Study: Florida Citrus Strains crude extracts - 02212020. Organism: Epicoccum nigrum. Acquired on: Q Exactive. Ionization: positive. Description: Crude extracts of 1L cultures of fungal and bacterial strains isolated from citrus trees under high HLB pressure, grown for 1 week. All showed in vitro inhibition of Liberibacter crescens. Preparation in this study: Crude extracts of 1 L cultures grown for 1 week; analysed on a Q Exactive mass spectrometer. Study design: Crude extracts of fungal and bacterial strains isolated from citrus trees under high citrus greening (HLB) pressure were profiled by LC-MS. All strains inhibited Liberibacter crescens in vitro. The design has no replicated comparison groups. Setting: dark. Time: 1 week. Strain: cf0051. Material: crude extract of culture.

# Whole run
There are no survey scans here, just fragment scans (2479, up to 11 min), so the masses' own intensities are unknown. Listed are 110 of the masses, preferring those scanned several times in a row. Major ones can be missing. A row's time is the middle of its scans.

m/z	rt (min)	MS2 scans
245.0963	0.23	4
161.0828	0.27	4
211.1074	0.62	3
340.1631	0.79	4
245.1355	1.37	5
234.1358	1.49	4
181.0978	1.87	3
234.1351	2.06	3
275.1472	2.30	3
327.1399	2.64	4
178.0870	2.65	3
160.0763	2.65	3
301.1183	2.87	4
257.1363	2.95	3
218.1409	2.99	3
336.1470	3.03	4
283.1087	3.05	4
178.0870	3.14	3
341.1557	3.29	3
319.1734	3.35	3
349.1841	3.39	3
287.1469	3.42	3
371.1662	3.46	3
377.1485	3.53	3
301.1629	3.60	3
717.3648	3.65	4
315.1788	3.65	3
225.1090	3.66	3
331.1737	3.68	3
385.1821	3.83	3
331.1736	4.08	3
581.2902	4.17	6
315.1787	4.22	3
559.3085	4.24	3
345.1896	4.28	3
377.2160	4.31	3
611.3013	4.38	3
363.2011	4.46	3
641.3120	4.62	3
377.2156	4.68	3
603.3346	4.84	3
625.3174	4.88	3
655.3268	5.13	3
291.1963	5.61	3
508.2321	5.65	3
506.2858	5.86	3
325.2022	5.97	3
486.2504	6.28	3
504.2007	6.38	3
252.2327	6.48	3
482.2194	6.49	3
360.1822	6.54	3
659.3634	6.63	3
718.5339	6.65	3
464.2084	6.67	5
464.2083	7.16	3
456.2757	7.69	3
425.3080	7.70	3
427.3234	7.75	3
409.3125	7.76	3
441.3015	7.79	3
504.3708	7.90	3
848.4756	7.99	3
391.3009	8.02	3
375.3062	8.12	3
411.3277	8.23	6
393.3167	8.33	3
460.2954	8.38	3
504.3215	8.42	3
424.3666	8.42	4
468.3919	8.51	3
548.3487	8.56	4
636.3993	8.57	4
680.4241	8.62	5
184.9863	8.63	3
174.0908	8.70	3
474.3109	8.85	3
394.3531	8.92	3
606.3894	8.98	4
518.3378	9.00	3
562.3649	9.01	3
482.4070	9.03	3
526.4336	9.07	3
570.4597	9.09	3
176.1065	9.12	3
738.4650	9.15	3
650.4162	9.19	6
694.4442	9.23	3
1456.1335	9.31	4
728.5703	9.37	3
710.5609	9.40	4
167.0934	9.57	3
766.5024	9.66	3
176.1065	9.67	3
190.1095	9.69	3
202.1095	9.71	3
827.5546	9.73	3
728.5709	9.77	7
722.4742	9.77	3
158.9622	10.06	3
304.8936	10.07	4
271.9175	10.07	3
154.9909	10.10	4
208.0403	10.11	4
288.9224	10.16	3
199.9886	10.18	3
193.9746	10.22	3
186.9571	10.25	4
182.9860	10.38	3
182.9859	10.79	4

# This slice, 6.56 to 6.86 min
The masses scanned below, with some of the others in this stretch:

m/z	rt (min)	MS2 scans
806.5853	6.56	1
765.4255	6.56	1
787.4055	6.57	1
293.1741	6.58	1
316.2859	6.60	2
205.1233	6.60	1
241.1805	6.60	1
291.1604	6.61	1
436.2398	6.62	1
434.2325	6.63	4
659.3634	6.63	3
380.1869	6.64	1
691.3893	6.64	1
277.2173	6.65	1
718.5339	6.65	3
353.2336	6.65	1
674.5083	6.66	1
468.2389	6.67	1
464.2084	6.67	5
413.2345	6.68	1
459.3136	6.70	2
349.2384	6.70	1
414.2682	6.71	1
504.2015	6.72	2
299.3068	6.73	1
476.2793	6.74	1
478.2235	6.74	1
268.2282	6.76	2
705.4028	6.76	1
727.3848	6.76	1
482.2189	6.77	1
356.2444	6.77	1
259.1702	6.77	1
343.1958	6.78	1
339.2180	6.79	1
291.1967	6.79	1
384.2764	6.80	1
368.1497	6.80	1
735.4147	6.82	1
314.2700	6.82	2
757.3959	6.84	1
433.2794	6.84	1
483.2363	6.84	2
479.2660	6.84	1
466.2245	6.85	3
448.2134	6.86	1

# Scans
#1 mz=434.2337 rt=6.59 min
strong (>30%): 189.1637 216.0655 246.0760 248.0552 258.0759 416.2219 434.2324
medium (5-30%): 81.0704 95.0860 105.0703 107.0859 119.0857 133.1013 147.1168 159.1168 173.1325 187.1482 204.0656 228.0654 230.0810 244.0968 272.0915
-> Tentative composition C27H32NO4+. A better scan would help confirm this.

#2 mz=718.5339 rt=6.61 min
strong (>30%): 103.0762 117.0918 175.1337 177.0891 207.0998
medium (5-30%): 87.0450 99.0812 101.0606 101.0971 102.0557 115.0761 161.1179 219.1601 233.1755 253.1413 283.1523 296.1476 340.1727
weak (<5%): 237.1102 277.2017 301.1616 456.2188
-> C35H76NO13+; most likely C35H72O13 as [M+NH4]+. No structure assigned. Estimated probability 0.84.
Chance of each structure for C35H72O13 [M+NH4]+:
- 0.13 CC(O)COC(C)COC(C)COC(C)COC(C)COC(C)COC(C)COC(C)COC(C)COC(C)COC(C)COCCO (in silico)
- 0.05 CC(CO)OCC(C)OCC(C)OCC(C)OCC(C)OCC(C)OCC(C)OCC(C)OCC(C)OCC(C)OCC(C)OCCO (in silico)
- 0.82 something else
Fragment ions:
- 87.0450: C4H7O2+
- 99.0812: C6H11O+
- 101.0606: C5H9O2+
- 101.0971: C6H13O+
- 103.0762: C5H11O2+
- 115.0761: C6H11O2+
- 117.0918: C6H13O2+
- 161.1179: C8H17O3+
- 175.1337: C9H19O3+
- 219.1601: C11H23O4+
- 233.1755: C12H25O4+
- 277.2017: C14H29O5+

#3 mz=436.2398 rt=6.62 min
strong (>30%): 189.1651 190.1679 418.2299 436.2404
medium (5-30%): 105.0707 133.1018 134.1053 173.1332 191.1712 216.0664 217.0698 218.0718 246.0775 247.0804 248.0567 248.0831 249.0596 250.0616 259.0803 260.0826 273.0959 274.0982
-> Mass differences fit H2O to 418.2299. By mass alone: 173.1332 C13H17+, 133.1018 C10H13+, 105.0707 C8H9+.

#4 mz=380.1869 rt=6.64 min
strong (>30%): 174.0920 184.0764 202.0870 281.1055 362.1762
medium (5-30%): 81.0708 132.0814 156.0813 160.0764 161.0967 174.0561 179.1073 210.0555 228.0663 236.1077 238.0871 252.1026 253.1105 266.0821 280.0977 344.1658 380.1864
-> Formula C23H25NO4 ([M+H]+), rings plus double bonds: 12. No structure assigned.
Fragment ions:
- 81.0708: C6H9+
- 132.0814: C9H10N+
- 156.0813: C11H10N+
- 160.0764: C10H10NO+
- 161.0967: C11H13O+
- 174.0561: C10H8NO2+
- 174.0920: C11H12NO+
- 179.1073: C11H15O2+
- 184.0764: C12H10NO+
- 202.0870: C12H12NO2+
- 210.0555: C13H8NO2+
- 228.0663: C13H10NO3+
- 236.1077: C16H14NO+
- 238.0871: C15H12NO2+
- 252.1026: C16H14NO2+
- 266.0821: C16H12NO3+
- 280.0977: C17H14NO3+
- 281.1055: C17H15NO3+•
- 344.1658: C23H22NO2+ (2 H2O lost)
- 362.1762: C23H24NO3+ (H2O lost)
- 380.1864: precursor

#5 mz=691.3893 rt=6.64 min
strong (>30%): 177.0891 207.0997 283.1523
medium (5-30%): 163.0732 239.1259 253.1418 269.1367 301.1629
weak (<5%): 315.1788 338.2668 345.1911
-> Unassigned.

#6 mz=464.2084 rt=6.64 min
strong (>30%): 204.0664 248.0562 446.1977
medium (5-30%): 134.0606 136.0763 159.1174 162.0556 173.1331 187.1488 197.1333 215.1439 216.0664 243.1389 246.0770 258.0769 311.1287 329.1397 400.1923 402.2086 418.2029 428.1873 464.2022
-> [M+H]+ of C27H29NO6; a weak lead is CC=CC1C(C(=O)c2c(O)c(-c3ccc(O)cc3)c[nH]c2=O)C=C(C)C2CCC(C(=O)O)CC21 or something close to it. Estimated probability 0.51.
Chance of each structure for C27H29NO6 [M+H]+:
- 0.42 CC=CC1C(C(=O)c2c(O)c(-c3ccc(O)cc3)c[nH]c2=O)C=C(C)C2CCC(C(=O)O)CC21
- 0.58 something else
Fragment ions:
- 134.0606: C8H8NO+
- 136.0763: C8H10NO+
- 159.1174: C12H15+
- 162.0556: C9H8NO2+
- 173.1331: C13H17+
- 187.1488: C14H19+
- 197.1333: C15H17+
- 204.0664: C11H10NO3+
- 215.1439: C15H19O+
- 216.0664: C12H10NO3+
- 243.1389: C16H19O2+
- 246.0770: C13H12NO4+
- 248.0562: C12H10NO5+
- 258.0769: C14H12NO4+
- 311.1287: C19H19O4+
- 329.1397: C19H21O5+
- 400.1923: C26H26NO3+ (CH2O2 + H2O lost)
- 402.2086: C26H28NO3+ (CH2O3 lost)
- 418.2029: C26H28NO4+ (CH2O2 lost)
- 428.1873: C27H26NO4+ (2 H2O lost)
- 446.1977: C27H28NO5+ (H2O lost)

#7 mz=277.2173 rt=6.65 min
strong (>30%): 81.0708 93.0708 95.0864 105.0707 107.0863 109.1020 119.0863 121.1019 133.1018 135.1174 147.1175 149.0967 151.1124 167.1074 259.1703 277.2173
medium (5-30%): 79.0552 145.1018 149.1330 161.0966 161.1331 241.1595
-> The ion is C18H29O2+. Estimated probability 1.00.
Fragment ions:
- 79.0552: C6H7+
- 81.0708: C6H9+
- 93.0708: C7H9+
- 95.0864: C7H11+
- 105.0707: C8H9+
- 107.0863: C8H11+
- 109.1020: C8H13+
- 119.0863: C9H11+
- 121.1019: C9H13+
- 133.1018: C10H13+
- 135.1174: C10H15+
- 145.1018: C11H13+
- 147.1175: C11H15+
- 149.0967: C10H13O+
- 149.1330: C11H17+
- 151.1124: C10H15O+
- 161.0966: C11H13O+
- 161.1331: C12H17+
- 167.1074: C10H15O2+
- 277.2173: precursor

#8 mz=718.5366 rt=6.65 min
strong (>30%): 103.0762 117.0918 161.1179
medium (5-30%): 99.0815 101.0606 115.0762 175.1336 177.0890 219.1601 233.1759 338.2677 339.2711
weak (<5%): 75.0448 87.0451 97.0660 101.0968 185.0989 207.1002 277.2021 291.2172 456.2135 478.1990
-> C35H76NO13+; most likely C35H72O13 as [M+NH4]+. No structure assigned. Estimated probability 0.89.
Chance of each structure for C35H72O13 [M+NH4]+:
- 0.13 CC(O)COC(C)COC(C)COC(C)COC(C)COC(C)COC(C)COC(C)COC(C)COC(C)COC(C)COCCO (in silico)
- 0.05 CC(CO)OCC(C)OCC(C)OCC(C)OCC(C)OCC(C)OCC(C)OCC(C)OCC(C)OCC(C)OCC(C)OCCO (in silico)
- 0.82 something else
Fragment ions:
- 99.0815: C6H11O+
- 101.0606: C5H9O2+
- 101.0968: C6H13O+
- 103.0762: C5H11O2+
- 115.0762: C6H11O2+
- 117.0918: C6H13O2+
- 161.1179: C8H17O3+
- 175.1336: C9H19O3+
- 219.1601: C11H23O4+
- 233.1759: C12H25O4+
- 339.2711: C24H35O+

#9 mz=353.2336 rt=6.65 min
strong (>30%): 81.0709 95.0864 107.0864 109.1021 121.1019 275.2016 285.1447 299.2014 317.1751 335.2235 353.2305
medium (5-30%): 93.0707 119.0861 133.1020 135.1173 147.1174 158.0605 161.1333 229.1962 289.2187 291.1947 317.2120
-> Mass differences fit H2O to 335.2235, 2 H2O to 317.2120, 3 H2O to 299.2014, CH2O2 + H2O to 289.2187. By mass alone: 161.1333 C12H17+, 147.1174 C11H15+, 135.1173 C10H15+, 133.1020 C10H13+, 121.1019 C9H13+, 119.0861 C9H11+, 109.1021 C8H13+, 107.0864 C8H11+, 95.0864 C7H11+, 93.0707 C7H9+, 81.0709 C6H9+.

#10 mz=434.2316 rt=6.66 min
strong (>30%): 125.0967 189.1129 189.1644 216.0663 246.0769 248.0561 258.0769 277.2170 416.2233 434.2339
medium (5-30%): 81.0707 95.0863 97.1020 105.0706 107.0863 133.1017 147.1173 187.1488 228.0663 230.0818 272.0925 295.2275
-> By mass alone: 147.1173 C11H15+, 133.1017 C10H13+, 125.0967 C8H13O+, 107.0863 C8H11+, 105.0706 C8H9+, 97.1020 C7H13+, 95.0863 C7H11+, 81.0707 C6H9+. Ranked ion formulas (unconfirmed): C25H33NNaO4+, score 0.16.

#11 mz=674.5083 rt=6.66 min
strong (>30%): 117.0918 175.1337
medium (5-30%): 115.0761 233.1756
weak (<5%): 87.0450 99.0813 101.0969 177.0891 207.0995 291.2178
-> Likely PPG (11), CC(O)COC(C)COC(C)COC(C)COC(C)COC(C)COC(C)COC(C)COC(C)COC(C)COC(C)CO (C33H68O12, [M+NH4]+). Estimated probability 0.71. Likely class: Organooxygen compounds.
Chance of each structure for C33H68O12 [M+NH4]+:
- 0.71 PPG (11), CC(O)COC(C)COC(C)COC(C)COC(C)COC(C)COC(C)COC(C)COC(C)COC(C)COC(C)CO
- 0.29 something else
Fragment ions:
- 99.0813: C6H11O+
- 101.0969: C6H13O+
- 115.0761: C6H11O2+
- 117.0918: C6H13O2+
- 175.1337: C9H19O3+
- 233.1756: C12H25O4+

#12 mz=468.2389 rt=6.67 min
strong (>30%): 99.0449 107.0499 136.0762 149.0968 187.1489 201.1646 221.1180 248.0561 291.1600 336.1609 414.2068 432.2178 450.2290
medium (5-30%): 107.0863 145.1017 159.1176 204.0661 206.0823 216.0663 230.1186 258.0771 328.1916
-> C27H34NO6+; most likely C27H33NO6 as [M+H]+. No structure assigned. Estimated probability 0.90.
Fragment ions:
- 99.0449: C5H7O2+
- 107.0499: C7H7O+
- 107.0863: C8H11+
- 136.0762: C8H10NO+
- 145.1017: C11H13+
- 149.0968: C10H13O+
- 159.1176: C12H15+
- 187.1489: C14H19+
- 201.1646: C15H21+
- 204.0661: C11H10NO3+
- 206.0823: C11H12NO3+
- 216.0663: C12H10NO3+
- 221.1180: C13H17O3+
- 230.1186: C14H16NO2+
- 248.0561: C12H10NO5+
- 258.0771: C14H12NO4+
- 291.1600: C17H23O4+
- 328.1916: C20H26NO3+
- 336.1609: C21H22NO3+
- 414.2068: C24H30O6+•
- 432.2178: C27H30NO4+ (2 H2O lost)
- 450.2290: C27H32NO5+ (H2O lost)

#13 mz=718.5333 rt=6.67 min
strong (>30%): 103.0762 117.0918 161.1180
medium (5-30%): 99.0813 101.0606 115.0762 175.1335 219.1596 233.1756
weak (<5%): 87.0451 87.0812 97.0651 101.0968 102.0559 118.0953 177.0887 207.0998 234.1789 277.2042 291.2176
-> C35H76NO13+; most likely C35H72O13 as [M+NH4]+. No structure assigned. Estimated probability 0.90.
Chance of each structure for C35H72O13 [M+NH4]+:
- 0.13 CC(O)COC(C)COC(C)COC(C)COC(C)COC(C)COC(C)COC(C)COC(C)COC(C)COC(C)COCCO (in silico)
- 0.05 CC(CO)OCC(C)OCC(C)OCC(C)OCC(C)OCC(C)OCC(C)OCC(C)OCC(C)OCC(C)OCC(C)OCCO (in silico)
- 0.82 something else
Fragment ions:
- 87.0451: C4H7O2+
- 99.0813: C6H11O+
- 101.0606: C5H9O2+
- 101.0968: C6H13O+
- 103.0762: C5H11O2+
- 115.0762: C6H11O2+
- 117.0918: C6H13O2+
- 161.1180: C8H17O3+
- 175.1335: C9H19O3+
- 219.1596: C11H23O4+
- 233.1756: C12H25O4+

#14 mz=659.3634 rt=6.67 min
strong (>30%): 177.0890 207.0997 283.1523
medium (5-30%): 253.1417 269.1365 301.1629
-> Ranked ion formulas (unconfirmed): C31H56NaO13+, score 0.24.

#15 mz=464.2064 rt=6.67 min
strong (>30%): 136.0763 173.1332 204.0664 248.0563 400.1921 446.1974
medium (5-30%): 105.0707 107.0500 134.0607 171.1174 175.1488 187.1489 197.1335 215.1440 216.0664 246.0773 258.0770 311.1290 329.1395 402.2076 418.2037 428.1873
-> [M+H]+ of C27H29NO6; a weak lead is CC=CC1C(C(=O)c2c(O)c(-c3ccc(O)cc3)c[nH]c2=O)C=C(C)C2CCC(C(=O)O)CC21 or something close to it. Estimated probability 0.51.
Chance of each structure for C27H29NO6 [M+H]+:
- 0.42 CC=CC1C(C(=O)c2c(O)c(-c3ccc(O)cc3)c[nH]c2=O)C=C(C)C2CCC(C(=O)O)CC21
- 0.58 something else
Fragment ions:
- 105.0707: C8H9+
- 107.0500: C7H7O+
- 134.0607: C8H8NO+
- 136.0763: C8H10NO+
- 171.1174: C13H15+
- 173.1332: C13H17+
- 175.1488: C13H19+
- 187.1489: C14H19+
- 197.1335: C15H17+
- 204.0664: C11H10NO3+
- 215.1440: C15H19O+
- 216.0664: C12H10NO3+
- 246.0773: C13H12NO4+
- 248.0563: C12H10NO5+
- 258.0770: C14H12NO4+
- 311.1290: C19H19O4+
- 329.1395: C19H21O5+
- 400.1921: C26H26NO3+ (CH2O2 + H2O lost)
- 402.2076: C26H28NO3+ (CH2O3 lost)
- 418.2037: C26H28NO4+ (CH2O2 lost)
- 428.1873: C27H26NO4+ (2 H2O lost)
- 446.1974: C27H28NO5+ (H2O lost)

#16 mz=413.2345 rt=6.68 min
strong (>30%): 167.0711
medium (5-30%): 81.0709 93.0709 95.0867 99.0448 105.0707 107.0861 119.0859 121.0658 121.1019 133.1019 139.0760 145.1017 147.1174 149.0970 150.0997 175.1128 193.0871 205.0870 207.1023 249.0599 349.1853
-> Tentative composition C25H33O5+. Estimated probability 0.58.
Fragment ions:
- 81.0709: C6H9+
- 93.0709: C7H9+
- 95.0867: C7H11+
- 99.0448: C5H7O2+
- 105.0707: C8H9+
- 107.0861: C8H11+
- 119.0859: C9H11+
- 121.0658: C8H9O+
- 121.1019: C9H13+
- 133.1019: C10H13+
- 139.0760: C8H11O2+
- 145.1017: C11H13+
- 147.1174: C11H15+
- 149.0970: C10H13O+
- 167.0711: C9H11O3+
- 175.1128: C12H15O+
- 193.0871: C11H13O3+
- 205.0870: C12H13O3+
- 207.1023: C12H15O3+

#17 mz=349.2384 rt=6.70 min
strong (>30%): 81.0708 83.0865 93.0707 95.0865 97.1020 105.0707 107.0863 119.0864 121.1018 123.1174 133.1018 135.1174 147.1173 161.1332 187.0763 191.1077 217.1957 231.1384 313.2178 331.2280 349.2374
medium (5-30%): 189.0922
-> The ion is C21H33O4+. Estimated probability 1.00.
Chance of each structure for C21H32O4 [M+H]+:
- 0.12 CC(=O)C1(O)CCC2C3CCC4CC(O)CCC4(C)C3C(=O)CC21C
- 0.88 something else
Fragment ions:
- 81.0708: C6H9+
- 83.0865: C6H11+
- 93.0707: C7H9+
- 95.0865: C7H11+
- 97.1020: C7H13+
- 105.0707: C8H9+
- 107.0863: C8H11+
- 119.0864: C9H11+
- 121.1018: C9H13+
- 123.1174: C9H15+
- 133.1018: C10H13+
- 135.1174: C10H15+
- 147.1173: C11H15+
- 161.1332: C12H17+
- 187.0763: C12H11O2+
- 189.0922: C12H13O2+
- 191.1077: C12H15O2+
- 217.1957: C16H25+
- 231.1384: C15H19O2+
- 313.2178: C21H29O2+ (2 H2O lost)
- 331.2280: C21H31O3+ (H2O lost)
- 349.2374: precursor

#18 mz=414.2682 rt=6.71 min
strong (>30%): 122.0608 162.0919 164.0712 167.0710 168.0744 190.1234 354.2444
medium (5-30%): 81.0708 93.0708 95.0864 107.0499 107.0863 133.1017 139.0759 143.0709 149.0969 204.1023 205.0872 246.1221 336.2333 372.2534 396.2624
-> By mass alone: 149.0969 C10H13O+, 143.0709 C7H11O3+, 133.1017 C10H13+, 122.0608 C7H8NO+, 107.0863 C8H11+, 107.0499 C7H7O+, 95.0864 C7H11+, 93.0708 C7H9+, 81.0708 C6H9+. Ranked ion formulas (unconfirmed): C22H40NO4S+, score 0.32.

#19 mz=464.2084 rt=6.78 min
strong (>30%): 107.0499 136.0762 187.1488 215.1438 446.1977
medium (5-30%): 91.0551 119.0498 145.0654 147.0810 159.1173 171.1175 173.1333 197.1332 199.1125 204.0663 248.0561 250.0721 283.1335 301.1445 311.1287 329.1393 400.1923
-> [M+H]+ of C27H29NO6; a weak lead is CC=CC1C(C(=O)c2c(O)c(-c3ccc(O)cc3)c[nH]c2=O)C=C(C)C2CCC(C(=O)O)CC21 or something close to it. Estimated probability 0.51.
Chance of each structure for C27H29NO6 [M+H]+:
- 0.42 CC=CC1C(C(=O)c2c(O)c(-c3ccc(O)cc3)c[nH]c2=O)C=C(C)C2CCC(C(=O)O)CC21
- 0.58 something else
Fragment ions:
- 91.0551: C7H7+
- 107.0499: C7H7O+
- 119.0498: C8H7O+
- 136.0762: C8H10NO+
- 145.0654: C10H9O+
- 147.0810: C10H11O+
- 159.1173: C12H15+
- 171.1175: C13H15+
- 173.1333: C13H17+
- 187.1488: C14H19+
- 197.1332: C15H17+
- 199.1125: C14H15O+
- 204.0663: C11H10NO3+
- 215.1438: C15H19O+
- 248.0561: C12H10NO5+
- 250.0721: C12H12NO5+
- 283.1335: C18H19O3+
- 301.1445: C18H21O4+
- 311.1287: C19H19O4+
- 329.1393: C19H21O5+
- 400.1923: C26H26NO3+ (CH2O2 + H2O lost)
- 446.1977: C27H28NO5+ (H2O lost)

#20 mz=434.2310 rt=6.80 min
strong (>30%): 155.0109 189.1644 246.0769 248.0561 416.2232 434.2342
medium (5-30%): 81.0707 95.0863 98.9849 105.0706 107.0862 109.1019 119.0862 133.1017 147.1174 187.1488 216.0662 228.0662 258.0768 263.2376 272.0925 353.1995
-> By mass alone: 147.1174 C11H15+, 133.1017 C10H13+, 119.0862 C9H11+, 109.1019 C8H13+, 107.0862 C8H11+, 105.0706 C8H9+, 95.0863 C7H11+, 81.0707 C6H9+.

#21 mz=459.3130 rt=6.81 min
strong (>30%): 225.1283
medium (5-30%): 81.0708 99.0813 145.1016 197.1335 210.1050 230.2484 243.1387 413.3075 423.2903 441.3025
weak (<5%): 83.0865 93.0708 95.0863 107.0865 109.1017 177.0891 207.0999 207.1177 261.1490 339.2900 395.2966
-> The ion is C28H43O5+. Estimated probability 0.99.
Fragment ions:
- 81.0708: C6H9+
- 83.0865: C6H11+
- 93.0708: C7H9+
- 95.0863: C7H11+
- 99.0813: C6H11O+
- 145.1016: C11H13+
- 197.1335: C15H17+
- 207.1177: C16H15+
- 225.1283: C16H17O+
- 243.1387: C16H19O2+
- 339.2900: C21H39O3+
- 413.3075: C27H41O3+ (CH2O2 lost)
- 423.2903: C28H39O3+ (2 H2O lost)
- 441.3025: C28H41O4+ (H2O lost)

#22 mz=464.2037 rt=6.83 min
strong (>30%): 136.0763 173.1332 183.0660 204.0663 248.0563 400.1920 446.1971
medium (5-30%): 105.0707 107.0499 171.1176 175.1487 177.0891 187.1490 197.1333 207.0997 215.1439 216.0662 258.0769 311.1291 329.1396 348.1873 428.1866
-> By mass alone: 173.1332 C13H17+, 171.1176 C13H15+, 136.0763 C8H10NO+, 107.0499 C7H7O+, 105.0707 C8H9+. Commonly read as 136.0763 (tyrosine immonium), though other structures fit.

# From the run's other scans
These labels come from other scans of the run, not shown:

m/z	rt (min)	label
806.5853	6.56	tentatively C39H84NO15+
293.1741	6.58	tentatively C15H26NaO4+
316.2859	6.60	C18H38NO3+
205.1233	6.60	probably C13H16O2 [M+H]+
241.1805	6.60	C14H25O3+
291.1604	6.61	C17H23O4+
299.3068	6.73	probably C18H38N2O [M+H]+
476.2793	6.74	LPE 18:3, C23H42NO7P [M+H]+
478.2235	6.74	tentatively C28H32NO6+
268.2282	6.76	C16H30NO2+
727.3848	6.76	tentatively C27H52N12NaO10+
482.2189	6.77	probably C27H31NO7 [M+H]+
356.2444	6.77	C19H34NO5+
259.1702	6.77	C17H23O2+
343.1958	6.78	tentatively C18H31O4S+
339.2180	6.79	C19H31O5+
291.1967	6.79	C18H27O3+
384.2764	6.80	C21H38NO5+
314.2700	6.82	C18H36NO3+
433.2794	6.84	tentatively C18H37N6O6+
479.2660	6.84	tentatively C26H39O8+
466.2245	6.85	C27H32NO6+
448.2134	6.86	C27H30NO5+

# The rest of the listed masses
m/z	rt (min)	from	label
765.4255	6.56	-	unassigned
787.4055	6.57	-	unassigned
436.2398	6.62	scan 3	unassigned
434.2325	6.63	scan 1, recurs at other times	tentatively C27H32NO4+ (perhaps background, or a peak's tail)
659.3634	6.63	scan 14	unassigned
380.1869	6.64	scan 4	probably C23H25NO4 [M+H]+
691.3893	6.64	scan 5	unassigned
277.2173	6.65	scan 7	C18H29O2+
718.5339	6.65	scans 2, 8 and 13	probably C35H72O13 [M+NH4]+
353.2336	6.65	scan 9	unassigned
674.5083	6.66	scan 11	likely PPG (11), C33H68O12 [M+NH4]+, usually a lab contaminant
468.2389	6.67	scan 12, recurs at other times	probably C27H33NO6 [M+H]+ (perhaps background, or a peak's tail)
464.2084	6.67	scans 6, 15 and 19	tentatively CC=CC1C(C(=O)c2c(O)c(-c3ccc(O)cc3)c[nH]c2=O)C=C(C)C2CCC(C(=O)O)CC21 or an isomer, C27H29NO6 [M+H]+
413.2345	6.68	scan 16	tentatively C25H33O5+
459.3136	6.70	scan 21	C28H43O5+
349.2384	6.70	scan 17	C21H33O4+
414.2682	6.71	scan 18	unassigned
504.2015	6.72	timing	probably [M+Na]+ of the molecule that gives 482.2189 (C27H31NO7)
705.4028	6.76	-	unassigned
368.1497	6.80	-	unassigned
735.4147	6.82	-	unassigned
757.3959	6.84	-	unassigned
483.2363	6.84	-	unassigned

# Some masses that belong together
- At 6.77 min, 2 masses probably come from one molecule, C27H31NO7: 482.2189 [M+H]+ and 504.2015 [M+Na]+.